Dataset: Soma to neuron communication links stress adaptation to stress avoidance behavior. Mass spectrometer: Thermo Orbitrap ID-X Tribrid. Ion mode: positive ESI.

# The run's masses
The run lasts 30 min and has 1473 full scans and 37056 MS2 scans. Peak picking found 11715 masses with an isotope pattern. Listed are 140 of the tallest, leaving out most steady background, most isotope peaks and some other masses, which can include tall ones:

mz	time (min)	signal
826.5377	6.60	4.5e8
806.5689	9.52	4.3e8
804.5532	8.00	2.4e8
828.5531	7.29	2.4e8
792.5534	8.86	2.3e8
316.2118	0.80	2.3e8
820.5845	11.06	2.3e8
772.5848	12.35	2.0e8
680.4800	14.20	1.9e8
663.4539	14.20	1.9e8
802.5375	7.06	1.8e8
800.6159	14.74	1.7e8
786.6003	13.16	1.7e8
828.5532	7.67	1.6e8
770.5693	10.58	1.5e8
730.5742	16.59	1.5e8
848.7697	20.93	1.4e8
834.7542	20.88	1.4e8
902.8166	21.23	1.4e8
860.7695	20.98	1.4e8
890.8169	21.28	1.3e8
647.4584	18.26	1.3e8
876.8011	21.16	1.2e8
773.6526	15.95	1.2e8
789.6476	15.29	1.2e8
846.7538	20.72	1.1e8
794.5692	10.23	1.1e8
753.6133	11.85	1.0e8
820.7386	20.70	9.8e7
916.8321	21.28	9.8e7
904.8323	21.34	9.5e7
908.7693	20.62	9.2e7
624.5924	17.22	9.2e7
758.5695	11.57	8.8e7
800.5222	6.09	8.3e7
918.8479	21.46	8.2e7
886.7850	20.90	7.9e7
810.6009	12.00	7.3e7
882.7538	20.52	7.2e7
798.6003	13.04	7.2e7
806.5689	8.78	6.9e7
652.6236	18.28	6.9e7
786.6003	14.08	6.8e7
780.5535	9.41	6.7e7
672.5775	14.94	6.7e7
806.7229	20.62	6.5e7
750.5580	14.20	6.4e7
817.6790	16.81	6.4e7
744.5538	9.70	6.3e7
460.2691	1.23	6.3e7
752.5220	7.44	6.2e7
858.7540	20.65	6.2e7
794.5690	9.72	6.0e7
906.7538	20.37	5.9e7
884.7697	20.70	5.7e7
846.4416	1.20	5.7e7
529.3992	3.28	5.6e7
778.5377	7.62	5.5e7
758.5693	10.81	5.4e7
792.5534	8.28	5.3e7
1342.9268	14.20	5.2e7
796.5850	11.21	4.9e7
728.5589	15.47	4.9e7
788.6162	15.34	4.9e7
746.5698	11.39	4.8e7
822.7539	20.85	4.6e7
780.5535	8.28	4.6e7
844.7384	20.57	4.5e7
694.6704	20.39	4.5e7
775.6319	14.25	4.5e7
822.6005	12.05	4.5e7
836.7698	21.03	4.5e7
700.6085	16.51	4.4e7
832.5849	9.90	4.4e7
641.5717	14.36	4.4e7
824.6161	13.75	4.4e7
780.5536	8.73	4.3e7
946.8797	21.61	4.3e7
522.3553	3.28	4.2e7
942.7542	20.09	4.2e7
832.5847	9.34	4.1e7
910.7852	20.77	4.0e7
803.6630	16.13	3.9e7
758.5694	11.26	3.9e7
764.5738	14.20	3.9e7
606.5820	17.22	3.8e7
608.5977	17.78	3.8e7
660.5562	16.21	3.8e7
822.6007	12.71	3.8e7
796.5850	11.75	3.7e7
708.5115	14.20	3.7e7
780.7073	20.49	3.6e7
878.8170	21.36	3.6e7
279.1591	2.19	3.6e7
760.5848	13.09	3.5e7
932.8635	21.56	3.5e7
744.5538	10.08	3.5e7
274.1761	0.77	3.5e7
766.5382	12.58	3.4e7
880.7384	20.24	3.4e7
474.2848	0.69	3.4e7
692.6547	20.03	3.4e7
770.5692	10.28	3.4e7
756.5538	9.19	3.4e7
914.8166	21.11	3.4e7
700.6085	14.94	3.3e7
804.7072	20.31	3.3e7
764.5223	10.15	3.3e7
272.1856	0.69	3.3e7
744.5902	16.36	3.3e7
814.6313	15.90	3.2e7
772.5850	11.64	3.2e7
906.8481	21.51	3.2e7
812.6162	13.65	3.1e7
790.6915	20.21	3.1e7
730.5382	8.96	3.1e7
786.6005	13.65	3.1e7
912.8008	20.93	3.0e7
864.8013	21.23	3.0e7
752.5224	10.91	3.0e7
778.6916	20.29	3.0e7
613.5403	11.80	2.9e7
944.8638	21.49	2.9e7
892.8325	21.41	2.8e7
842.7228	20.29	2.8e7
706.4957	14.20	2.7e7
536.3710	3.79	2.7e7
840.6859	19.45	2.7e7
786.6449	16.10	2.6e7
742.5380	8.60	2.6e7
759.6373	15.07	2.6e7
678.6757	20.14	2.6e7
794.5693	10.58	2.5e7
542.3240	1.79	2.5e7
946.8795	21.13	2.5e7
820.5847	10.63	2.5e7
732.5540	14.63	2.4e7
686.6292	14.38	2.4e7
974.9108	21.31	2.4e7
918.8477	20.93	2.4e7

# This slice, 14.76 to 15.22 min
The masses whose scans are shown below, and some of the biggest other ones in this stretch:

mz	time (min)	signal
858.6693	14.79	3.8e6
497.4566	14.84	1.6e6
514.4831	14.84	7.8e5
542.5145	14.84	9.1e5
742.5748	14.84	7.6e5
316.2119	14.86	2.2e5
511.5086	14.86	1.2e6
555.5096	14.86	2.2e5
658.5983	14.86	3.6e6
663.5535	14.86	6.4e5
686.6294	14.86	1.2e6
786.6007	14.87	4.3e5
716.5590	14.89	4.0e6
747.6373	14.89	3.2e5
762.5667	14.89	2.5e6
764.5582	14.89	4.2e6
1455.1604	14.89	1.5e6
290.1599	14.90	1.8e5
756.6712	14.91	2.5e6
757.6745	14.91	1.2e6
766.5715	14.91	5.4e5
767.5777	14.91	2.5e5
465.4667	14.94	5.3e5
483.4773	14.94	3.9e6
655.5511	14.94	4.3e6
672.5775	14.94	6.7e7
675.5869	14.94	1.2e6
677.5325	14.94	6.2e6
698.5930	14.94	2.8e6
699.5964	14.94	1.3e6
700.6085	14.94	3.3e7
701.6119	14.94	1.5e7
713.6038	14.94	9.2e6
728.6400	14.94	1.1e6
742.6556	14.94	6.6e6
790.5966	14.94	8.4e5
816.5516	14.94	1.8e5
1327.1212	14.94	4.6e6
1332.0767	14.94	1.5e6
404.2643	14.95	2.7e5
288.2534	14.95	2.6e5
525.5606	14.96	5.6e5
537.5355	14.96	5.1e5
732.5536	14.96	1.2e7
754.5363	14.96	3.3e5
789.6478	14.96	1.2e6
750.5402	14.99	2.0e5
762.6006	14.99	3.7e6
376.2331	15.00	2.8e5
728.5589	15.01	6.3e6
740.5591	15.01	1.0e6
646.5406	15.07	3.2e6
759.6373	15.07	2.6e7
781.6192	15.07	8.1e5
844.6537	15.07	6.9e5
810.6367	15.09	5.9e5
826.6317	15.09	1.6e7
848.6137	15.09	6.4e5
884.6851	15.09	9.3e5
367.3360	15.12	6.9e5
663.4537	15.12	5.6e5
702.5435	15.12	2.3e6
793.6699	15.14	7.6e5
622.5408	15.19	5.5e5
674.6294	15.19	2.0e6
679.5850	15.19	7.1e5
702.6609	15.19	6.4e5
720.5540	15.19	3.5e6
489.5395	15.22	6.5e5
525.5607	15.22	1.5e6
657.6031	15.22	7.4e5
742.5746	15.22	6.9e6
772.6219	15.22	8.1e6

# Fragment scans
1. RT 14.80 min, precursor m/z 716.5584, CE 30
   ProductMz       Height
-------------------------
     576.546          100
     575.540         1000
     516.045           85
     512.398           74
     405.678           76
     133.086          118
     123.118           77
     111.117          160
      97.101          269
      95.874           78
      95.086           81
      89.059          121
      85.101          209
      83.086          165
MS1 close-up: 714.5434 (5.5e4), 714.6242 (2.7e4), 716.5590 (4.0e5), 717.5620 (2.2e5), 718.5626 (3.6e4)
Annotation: Likely formula C40H78NO7P ([M+H]+, ion C40H79NO7P+).
Fragment ions: 83.086 = C6H11+; 85.101 = C6H13+; 95.086 = C7H11+; 97.101 = C7H13+; 111.117 = C8H15+; 575.540 = C38H71O3+ (loss of C2H8NO4P); 576.546 = C34H75NO3P+ (loss of C6H4O4)

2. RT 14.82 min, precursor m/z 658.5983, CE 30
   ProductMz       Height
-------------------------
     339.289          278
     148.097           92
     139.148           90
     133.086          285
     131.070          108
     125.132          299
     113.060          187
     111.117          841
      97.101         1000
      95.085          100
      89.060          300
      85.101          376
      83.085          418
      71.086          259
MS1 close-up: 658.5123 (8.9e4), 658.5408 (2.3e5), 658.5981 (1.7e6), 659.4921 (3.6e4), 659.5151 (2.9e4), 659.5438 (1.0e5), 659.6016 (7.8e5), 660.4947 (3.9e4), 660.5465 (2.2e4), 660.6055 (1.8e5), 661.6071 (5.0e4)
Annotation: Best ion formula, uncertain: C39H80NO6+.
Fragment ions: 71.086 = C5H11+; 83.085 = C6H11+; 85.101 = C6H13+; 95.085 = C7H11+; 97.101 = C7H13+; 111.117 = C8H15+; 113.060 = C6H9O2+; 125.132 = C9H17+; 131.070 = C6H11O3+; 139.148 = C10H19+; 339.289 = C21H39O3+
Chance of each structure for C39H76O6 [M+NH4]+: CC(CCCCCCCCCCCCCCCCCCCCCCCCCCCCCCC(=O)O)OC1OC(C)C(O)CC1O (38%); none of these (62%)

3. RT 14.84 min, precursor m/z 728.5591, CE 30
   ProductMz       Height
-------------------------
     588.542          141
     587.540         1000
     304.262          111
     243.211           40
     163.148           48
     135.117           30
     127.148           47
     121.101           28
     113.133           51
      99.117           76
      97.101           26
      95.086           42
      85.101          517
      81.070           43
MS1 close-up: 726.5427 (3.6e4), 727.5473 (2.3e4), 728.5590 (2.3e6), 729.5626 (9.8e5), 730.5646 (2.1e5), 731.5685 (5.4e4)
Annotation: The ion is C41H79NO7P+.
Fragment ions: 81.070 = C6H9+; 85.101 = C6H13+; 95.086 = C7H11+; 99.117 = C7H15+; 113.133 = C8H17+; 127.148 = C9H19+; 163.148 = C12H19+; 587.540 = C39H71O3+ (loss of C2H8NO4P)

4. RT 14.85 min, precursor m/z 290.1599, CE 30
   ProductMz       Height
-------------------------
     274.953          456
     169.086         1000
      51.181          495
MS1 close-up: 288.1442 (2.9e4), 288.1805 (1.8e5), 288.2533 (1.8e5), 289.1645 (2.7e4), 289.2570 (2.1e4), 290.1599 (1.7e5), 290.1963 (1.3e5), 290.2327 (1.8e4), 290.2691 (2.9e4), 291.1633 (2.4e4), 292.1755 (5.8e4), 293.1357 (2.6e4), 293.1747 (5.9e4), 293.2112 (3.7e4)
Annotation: Likely formula C13H20O6 ([M+NH4]+, ion C13H24NO6+). This scan alone may not settle the call. The spectrum may be mixed.
Fragment ions: 169.086 = C9H13O3+ (loss of C4H11NO3)

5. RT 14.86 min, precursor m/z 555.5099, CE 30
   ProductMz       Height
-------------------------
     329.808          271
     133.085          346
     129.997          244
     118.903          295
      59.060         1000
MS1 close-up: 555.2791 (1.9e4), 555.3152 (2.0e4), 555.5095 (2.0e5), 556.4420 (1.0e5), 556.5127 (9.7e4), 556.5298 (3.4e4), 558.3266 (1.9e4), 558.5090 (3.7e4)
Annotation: Best ion formula, uncertain: C33H67N2O4+. Another ion of the same compound would help confirm this.
Fragment ions: 59.060 = C2H7N2+

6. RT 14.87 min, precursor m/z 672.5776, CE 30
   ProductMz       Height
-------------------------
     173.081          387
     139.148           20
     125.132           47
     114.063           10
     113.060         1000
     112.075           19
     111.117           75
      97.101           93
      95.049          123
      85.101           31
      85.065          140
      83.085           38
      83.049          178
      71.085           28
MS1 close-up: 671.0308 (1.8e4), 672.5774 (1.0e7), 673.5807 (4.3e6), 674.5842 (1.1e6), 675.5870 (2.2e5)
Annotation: Best ion formula, uncertain: C39H78NO7+.
Fragment ions: 83.049 = C5H7O+; 85.065 = C5H9O+; 95.049 = C6H7O+; 97.101 = C7H13+; 111.117 = C8H15+; 113.060 = C6H9O2+; 125.132 = C9H17+; 173.081 = C8H13O4+

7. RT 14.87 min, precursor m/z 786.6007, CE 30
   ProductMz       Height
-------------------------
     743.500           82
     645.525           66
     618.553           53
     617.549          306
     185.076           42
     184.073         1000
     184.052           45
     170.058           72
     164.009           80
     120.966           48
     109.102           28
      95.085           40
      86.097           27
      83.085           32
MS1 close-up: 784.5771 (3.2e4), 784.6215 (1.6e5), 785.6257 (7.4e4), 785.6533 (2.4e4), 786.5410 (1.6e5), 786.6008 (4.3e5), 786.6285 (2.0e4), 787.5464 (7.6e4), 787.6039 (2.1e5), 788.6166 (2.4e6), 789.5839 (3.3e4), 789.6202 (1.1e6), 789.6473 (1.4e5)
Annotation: PC 36:2, C44H84NO8P, [M+H]+; phosphatidylcholine by its class-specific fragments.
Fragment ions: 95.085 = C7H11+; 170.058 = C4H13NO4P+; 184.073 = C5H15NO4P+; 617.549 = C40H73O4+ (loss of C4H12NO4P)

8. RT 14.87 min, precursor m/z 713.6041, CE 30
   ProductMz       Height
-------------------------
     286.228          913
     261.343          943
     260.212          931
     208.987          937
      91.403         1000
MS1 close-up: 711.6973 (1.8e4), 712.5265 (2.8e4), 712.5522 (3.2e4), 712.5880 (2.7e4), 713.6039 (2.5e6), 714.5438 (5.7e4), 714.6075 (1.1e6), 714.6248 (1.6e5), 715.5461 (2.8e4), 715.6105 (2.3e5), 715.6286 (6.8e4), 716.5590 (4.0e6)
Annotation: Best ion formula, uncertain: C41H81N2O7+. Another ion of the same compound would help confirm this. Much of the strong signal is not assigned to this ion.

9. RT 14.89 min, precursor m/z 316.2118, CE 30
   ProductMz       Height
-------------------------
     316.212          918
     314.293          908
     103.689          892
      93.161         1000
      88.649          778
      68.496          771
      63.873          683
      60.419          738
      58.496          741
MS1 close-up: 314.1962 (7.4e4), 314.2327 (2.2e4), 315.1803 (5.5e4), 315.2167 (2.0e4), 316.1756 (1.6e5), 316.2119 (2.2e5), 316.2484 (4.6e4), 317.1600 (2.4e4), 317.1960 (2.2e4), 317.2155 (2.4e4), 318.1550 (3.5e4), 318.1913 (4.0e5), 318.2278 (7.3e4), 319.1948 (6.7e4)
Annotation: Best ion formula, uncertain: C16H30NO5+. This scan alone may not settle the call. Much of the strong signal is not assigned to this ion.

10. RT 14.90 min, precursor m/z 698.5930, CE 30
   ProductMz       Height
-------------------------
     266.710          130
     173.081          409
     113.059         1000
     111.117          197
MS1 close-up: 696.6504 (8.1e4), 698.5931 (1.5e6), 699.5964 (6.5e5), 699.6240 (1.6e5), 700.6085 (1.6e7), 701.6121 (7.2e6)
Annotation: Best ion formula, uncertain: C41H80NO7+. This scan alone may not settle the call.
Fragment ions: 111.117 = C8H15+; 113.059 = C6H9O2+; 173.081 = C8H13O4+

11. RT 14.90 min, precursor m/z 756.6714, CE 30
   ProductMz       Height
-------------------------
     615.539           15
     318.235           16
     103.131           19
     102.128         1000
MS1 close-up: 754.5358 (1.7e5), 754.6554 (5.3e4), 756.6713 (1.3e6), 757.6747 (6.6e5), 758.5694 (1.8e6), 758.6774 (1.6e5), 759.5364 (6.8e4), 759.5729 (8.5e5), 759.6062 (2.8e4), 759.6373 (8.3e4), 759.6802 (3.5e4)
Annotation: Best ion formula, uncertain: C45H90NO7+. This scan alone may not settle the call.

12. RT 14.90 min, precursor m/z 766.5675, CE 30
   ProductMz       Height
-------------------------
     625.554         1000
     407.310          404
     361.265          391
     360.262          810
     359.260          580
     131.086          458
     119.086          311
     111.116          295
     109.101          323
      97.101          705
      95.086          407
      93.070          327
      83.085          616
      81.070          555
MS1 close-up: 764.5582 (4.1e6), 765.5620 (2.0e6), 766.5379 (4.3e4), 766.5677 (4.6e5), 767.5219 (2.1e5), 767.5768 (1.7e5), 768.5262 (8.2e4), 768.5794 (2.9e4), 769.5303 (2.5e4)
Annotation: Low-mass fragments fit 131.086 C10H11+, 119.086 C9H11+, 111.116 C8H15+, 109.101 C8H13+, 97.101 C7H13+, 95.086 C7H11+, 93.070 C7H9+, 83.085 C6H11+, 81.070 C6H9+.

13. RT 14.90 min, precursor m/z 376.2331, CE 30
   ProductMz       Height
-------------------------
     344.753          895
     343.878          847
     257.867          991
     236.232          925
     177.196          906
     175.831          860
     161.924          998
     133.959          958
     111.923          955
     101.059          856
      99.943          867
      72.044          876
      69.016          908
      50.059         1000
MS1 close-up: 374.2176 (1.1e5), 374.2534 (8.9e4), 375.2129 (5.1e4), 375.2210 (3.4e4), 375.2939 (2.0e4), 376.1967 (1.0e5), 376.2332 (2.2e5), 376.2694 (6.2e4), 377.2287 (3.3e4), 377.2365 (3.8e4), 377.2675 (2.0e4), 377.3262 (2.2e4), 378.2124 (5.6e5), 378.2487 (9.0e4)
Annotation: Best ion formula, uncertain: C18H34NO7+. Another ion of the same compound would help confirm this. Much of the strong signal is not assigned to this ion.

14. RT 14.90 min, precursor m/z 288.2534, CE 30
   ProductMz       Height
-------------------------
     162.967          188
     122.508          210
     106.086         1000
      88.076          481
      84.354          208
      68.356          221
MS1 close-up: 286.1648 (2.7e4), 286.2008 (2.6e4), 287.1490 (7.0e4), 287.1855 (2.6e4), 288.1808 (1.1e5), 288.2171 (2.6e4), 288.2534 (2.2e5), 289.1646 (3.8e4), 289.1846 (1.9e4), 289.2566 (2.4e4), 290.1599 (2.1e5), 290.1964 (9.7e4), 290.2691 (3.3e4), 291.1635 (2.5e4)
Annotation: The ion is C16H34NO3+.
Fragment ions: 88.076 = C4H10NO+; 106.086 = C4H12NO2+ (loss of C12H22O)
Chance of each structure: Lauryl diethanolamide, CCCCCCCCCCCC(=O)N(CCO)CCO as [M+H]+ (32%); methyl 15-oxopentadecanoate, COC(=O)CCCCCCCCCCCCCC=O as [M+NH4]+ (3%); none of these (65%)

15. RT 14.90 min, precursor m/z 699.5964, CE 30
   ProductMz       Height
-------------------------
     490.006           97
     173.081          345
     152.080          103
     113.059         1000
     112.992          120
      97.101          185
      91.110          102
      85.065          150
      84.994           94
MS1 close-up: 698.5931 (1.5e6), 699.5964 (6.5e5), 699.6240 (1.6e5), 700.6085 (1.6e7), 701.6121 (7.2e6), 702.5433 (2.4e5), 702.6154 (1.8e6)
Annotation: Best ion formula, uncertain: C41H80NO7+. What was isolated is the M+1 isotope of that ion.

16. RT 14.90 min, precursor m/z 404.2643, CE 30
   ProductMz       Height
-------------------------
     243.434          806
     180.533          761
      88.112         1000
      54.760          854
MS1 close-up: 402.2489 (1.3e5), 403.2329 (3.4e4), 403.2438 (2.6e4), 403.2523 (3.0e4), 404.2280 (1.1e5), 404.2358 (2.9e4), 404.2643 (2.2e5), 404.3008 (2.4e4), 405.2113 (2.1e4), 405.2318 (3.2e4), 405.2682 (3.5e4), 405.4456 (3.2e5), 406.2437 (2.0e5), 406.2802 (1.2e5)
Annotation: Best ion formula, uncertain: C20H38NO7+. This scan alone may not settle the call. Much of the strong signal is not assigned to this ion.

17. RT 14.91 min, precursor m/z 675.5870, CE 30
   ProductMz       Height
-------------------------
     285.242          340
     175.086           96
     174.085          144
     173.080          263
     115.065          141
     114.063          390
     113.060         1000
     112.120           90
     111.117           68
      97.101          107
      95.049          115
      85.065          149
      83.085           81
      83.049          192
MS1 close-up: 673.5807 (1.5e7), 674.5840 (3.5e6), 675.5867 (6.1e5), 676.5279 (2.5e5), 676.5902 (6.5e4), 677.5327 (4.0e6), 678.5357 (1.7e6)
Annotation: Low-mass fragments fit 113.060 C6H9O2+, 111.117 C8H15+, 97.101 C7H13+, 95.049 C6H7O+, 85.065 C5H9O+, 83.085 C6H11+, 83.049 C5H7O+.

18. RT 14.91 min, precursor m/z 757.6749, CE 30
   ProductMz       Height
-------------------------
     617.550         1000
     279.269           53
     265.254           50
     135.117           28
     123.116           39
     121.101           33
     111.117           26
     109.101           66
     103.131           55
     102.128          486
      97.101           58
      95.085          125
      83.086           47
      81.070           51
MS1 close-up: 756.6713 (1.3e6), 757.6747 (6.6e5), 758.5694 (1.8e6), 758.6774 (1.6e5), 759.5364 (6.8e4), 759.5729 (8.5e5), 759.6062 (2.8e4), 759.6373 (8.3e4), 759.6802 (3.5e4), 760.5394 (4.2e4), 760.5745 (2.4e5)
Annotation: Best ion formula, uncertain: C45H90NO7+. What was isolated is the M+1 isotope of that ion.

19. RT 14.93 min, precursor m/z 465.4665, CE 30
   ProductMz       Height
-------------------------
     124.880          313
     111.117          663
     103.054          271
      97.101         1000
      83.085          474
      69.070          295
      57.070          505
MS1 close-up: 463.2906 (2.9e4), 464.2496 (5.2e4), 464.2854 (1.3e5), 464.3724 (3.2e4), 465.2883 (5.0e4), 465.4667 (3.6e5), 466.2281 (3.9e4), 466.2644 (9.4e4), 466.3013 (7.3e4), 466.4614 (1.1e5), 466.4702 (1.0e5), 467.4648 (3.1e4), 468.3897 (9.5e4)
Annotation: Best ion formula, uncertain: C31H61O2+.
Fragment ions: 57.070 = C4H9+; 69.070 = C5H9+; 83.085 = C6H11+; 97.101 = C7H13+; 111.117 = C8H15+

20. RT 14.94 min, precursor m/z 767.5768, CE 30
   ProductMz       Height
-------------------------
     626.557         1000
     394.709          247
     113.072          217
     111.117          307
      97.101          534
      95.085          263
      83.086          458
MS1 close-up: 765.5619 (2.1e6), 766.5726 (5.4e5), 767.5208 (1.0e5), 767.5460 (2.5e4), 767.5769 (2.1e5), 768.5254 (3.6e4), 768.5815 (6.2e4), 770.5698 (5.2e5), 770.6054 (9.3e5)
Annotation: Best ion formula, uncertain: C44H81NO7P+. Class: Glycerophospholipids. What was isolated is the M+1 isotope of that ion.

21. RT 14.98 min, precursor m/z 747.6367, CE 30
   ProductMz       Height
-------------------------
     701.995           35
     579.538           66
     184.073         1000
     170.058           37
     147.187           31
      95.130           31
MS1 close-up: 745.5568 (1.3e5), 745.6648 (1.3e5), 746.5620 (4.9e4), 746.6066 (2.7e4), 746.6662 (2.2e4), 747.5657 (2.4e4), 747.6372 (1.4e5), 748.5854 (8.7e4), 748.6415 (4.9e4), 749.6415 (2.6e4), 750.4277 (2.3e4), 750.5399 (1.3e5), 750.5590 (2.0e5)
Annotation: SM 37:0;O2, C42H87N2O6P, [M+H]+; sphingomyelin by its class-specific fragments.
Fragment ions: 184.073 = C5H15NO4P+

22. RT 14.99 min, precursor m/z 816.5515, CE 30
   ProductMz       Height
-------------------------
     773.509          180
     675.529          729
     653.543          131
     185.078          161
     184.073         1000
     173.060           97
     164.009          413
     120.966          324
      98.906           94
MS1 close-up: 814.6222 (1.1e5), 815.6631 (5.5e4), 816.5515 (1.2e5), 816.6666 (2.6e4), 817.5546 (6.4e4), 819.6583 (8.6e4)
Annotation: The ion is C45H80NNaO8P+. Another ion of the same compound would help confirm this.
Fragment ions: 164.009 = C2H8NNaO4P+; 173.060 = C11H9O2+; 773.509 = C43H75NaO8P+ (loss of C2H5N)

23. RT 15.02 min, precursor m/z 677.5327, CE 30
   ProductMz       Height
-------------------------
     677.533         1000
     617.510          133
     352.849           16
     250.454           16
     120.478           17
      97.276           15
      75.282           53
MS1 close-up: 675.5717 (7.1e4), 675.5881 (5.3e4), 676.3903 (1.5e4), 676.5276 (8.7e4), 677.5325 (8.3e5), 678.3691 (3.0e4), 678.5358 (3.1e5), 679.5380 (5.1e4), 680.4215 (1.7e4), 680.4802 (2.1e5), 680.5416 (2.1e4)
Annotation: Comes out with scan 6, and together they fit one molecule, C39H74O7, as [M+NH4]+ there and [M+Na]+ here. That would make the ion C39H74NaO7+.
Fragment ions: 617.510 = C37H70NaO5+ (loss of C2H4O2); 677.533 = C39H74NaO7+ (precursor)

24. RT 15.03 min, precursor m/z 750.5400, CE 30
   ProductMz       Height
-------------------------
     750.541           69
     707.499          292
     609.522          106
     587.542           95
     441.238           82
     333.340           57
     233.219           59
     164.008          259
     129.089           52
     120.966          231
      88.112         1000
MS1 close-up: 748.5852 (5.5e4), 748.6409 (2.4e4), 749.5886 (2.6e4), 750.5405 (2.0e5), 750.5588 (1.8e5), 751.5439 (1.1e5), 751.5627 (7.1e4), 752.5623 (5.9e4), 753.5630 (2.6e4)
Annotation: Probably PE O-36:3, C41H78NO7P, as [M+Na]+.
Fragment ions: 88.112 = C5H14N+; 164.008 = C2H8NNaO4P+; 441.238 = C23H38O6P+; 707.499 = C39H73NaO7P+ (loss of C2H5N); 750.541 = C41H78NNaO7P+ (precursor)

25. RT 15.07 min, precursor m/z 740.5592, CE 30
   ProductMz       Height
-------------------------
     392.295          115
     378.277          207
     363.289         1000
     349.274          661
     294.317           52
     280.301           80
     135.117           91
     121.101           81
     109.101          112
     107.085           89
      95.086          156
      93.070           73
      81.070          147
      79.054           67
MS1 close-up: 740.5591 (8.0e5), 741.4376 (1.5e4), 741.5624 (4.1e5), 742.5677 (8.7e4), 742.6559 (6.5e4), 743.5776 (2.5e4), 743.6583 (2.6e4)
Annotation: The ion is C42H79NO7P+.
Fragment ions: 79.054 = C6H7+; 81.070 = C6H9+; 93.070 = C7H9+; 95.086 = C7H11+; 107.085 = C8H11+; 109.101 = C8H13+; 121.101 = C9H13+; 135.117 = C10H15+; 349.274 = C22H37O3+; 363.289 = C23H39O3+

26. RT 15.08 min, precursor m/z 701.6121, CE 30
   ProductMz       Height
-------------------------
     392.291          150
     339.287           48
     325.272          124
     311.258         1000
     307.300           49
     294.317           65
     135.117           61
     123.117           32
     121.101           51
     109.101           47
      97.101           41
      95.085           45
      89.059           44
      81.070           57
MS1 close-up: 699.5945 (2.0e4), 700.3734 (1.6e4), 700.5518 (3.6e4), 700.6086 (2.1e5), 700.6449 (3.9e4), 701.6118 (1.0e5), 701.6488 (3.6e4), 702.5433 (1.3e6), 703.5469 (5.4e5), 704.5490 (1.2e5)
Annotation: Likely formula C41H78O7 ([M+NH4]+, ion C41H82NO7+). What was isolated is the M+1 isotope of that ion.

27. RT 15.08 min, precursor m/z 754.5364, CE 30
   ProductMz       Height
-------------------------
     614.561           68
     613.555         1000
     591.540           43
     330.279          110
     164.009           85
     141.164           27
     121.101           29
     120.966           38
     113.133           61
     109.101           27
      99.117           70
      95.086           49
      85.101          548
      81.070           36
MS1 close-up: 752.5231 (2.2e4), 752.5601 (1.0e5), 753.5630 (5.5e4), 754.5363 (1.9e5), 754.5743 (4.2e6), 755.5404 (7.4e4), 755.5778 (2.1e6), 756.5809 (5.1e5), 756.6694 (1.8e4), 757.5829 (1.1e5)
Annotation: [M+Na]+ of PE 35:1, C40H78NO8P. Another ion of the same compound would help confirm this.
Fragment ions: 85.101 = C6H13+; 95.086 = C7H11+; 99.117 = C7H15+; 113.133 = C8H17+; 164.009 = C2H8NNaO4P+; 330.279 = C22H36NO+

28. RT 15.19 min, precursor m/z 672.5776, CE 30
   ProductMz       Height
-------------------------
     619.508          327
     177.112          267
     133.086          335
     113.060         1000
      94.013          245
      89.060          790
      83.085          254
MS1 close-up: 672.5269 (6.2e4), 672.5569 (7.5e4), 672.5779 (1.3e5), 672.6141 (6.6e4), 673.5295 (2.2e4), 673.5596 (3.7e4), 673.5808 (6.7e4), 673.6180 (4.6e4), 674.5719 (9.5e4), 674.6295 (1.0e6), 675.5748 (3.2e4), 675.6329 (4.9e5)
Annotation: Appears at about the same time as scan 23, and together they fit one molecule, C39H74O7, as [M+Na]+ there and [M+NH4]+ here. That would make the ion C39H78NO7+.
Fragment ions: 83.085 = C6H11+; 113.060 = C6H9O2+

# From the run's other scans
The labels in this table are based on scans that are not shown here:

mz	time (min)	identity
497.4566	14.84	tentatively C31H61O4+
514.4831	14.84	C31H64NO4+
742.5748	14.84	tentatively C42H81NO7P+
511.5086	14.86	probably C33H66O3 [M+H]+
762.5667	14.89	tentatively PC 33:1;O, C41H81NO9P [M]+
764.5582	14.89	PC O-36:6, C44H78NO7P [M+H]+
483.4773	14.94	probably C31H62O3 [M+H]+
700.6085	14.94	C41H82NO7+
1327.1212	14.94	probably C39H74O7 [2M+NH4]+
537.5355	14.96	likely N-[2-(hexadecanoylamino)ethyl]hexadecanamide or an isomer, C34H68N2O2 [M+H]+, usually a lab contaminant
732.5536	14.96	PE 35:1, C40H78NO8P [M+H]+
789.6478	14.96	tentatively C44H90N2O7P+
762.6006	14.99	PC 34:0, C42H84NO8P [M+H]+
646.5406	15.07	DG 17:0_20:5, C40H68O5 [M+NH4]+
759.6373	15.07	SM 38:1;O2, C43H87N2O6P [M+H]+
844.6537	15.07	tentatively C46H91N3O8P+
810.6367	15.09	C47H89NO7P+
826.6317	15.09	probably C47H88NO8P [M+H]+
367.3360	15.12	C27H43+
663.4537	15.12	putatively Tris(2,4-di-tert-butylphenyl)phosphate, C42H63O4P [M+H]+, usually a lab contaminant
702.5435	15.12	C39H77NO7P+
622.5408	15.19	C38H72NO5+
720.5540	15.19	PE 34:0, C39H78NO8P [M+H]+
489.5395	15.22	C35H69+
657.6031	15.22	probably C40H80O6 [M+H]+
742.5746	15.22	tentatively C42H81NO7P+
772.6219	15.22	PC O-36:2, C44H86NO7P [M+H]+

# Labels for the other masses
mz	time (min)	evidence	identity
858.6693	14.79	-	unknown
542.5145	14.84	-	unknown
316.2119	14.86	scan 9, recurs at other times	tentatively C16H30NO5+ (the spectrum may be mixed) (perhaps background, or a peak's tail)
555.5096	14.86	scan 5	tentatively C33H67N2O4+
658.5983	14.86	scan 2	tentatively C39H80NO6+
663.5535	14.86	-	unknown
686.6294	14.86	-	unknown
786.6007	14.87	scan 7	PC 36:2, C44H84NO8P [M+H]+
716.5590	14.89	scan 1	probably C40H78NO7P [M+H]+
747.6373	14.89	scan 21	SM 37:0;O2, C42H87N2O6P [M+H]+
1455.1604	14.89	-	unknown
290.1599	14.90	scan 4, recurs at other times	probably C13H20O6 [M+NH4]+ (the spectrum may be mixed) (perhaps background, or a peak's tail)
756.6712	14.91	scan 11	tentatively C45H90NO7+
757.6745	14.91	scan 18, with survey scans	probably an isotope peak of 756.6712
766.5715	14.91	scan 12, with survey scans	probably an isotope peak of 764.5582
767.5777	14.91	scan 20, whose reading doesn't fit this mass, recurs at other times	unknown (perhaps background, or a peak's tail)
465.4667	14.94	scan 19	tentatively C31H61O2+
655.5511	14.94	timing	probably [M+H]+ of the molecule that gives 677.5325 (C39H74O7)
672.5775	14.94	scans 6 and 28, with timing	probably [M+NH4]+ of the molecule that gives 677.5325 (C39H74O7)
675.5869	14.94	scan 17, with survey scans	probably an isotope peak of 672.5775
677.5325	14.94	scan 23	probably C39H74O7 [M+Na]+
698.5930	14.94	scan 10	tentatively C41H80NO7+
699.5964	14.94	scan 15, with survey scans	probably an isotope peak of 698.5930
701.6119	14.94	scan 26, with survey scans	probably an isotope peak of 700.6085
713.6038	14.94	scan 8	tentatively C41H81N2O7+ (the spectrum may be mixed)
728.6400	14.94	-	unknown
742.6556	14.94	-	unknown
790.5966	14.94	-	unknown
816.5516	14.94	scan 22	probably C45H80NNaO8P+
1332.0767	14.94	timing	probably [2M+Na]+ of the molecule that gives 677.5325 (C39H74O7)
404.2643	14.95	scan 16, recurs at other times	tentatively C20H38NO7+ (the spectrum may be mixed) (perhaps background, or a peak's tail)
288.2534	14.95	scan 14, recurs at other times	C16H34NO3+ (perhaps background, or a peak's tail)
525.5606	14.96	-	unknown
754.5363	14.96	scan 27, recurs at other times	likely PE 35:1, C40H78NO8P [M+Na]+ (perhaps background, or a peak's tail)
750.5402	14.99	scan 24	likely PE O-36:3, C41H78NO7P [M+Na]+
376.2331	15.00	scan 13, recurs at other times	tentatively C18H34NO7+ (the spectrum may be mixed) (perhaps background, or a peak's tail)
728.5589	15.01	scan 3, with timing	probably [M+H]+ of the molecule that gives 750.5402 (likely PE O-36:3)
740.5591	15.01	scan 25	C42H79NO7P+
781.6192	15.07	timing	probably [M+Na]+ of the molecule that gives 759.6373 (SM 38:1;O2)
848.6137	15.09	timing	probably [M+Na]+ of the molecule that gives 826.6317 (C47H88NO8P)
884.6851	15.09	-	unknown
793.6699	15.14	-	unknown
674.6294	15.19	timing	probably [M+NH4]+ of the molecule that gives 657.6031 (C40H80O6)
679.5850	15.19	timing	probably [M+Na]+ of the molecule that gives 657.6031 (C40H80O6)
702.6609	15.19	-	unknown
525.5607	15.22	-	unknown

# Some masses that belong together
- At 14.94 min, 4 masses probably come from one molecule, C39H74O7: 677.5325 [M+Na]+, 655.5511 [M+H]+, 672.5775 [M+NH4]+ and 1332.0767 [2M+Na]+.
- At 14.99 min, 2 masses probably come from one molecule, likely PE O-36:3 (C41H78NO7P): 750.5402 [M+Na]+ and 728.5589 [M+H]+.
- At 15.07 min, 2 masses probably come from one molecule, SM 38:1;O2 (C43H87N2O6P): 759.6373 [M+H]+ and 781.6192 [M+Na]+.
- At 15.09 min, 2 masses probably come from one molecule, C47H88NO8P: 826.6317 [M+H]+ and 848.6137 [M+Na]+.
- At 15.22 min, 3 masses probably come from one molecule, C40H80O6: 657.6031 [M+H]+, 679.5850 [M+Na]+ and 674.6294 [M+NH4]+.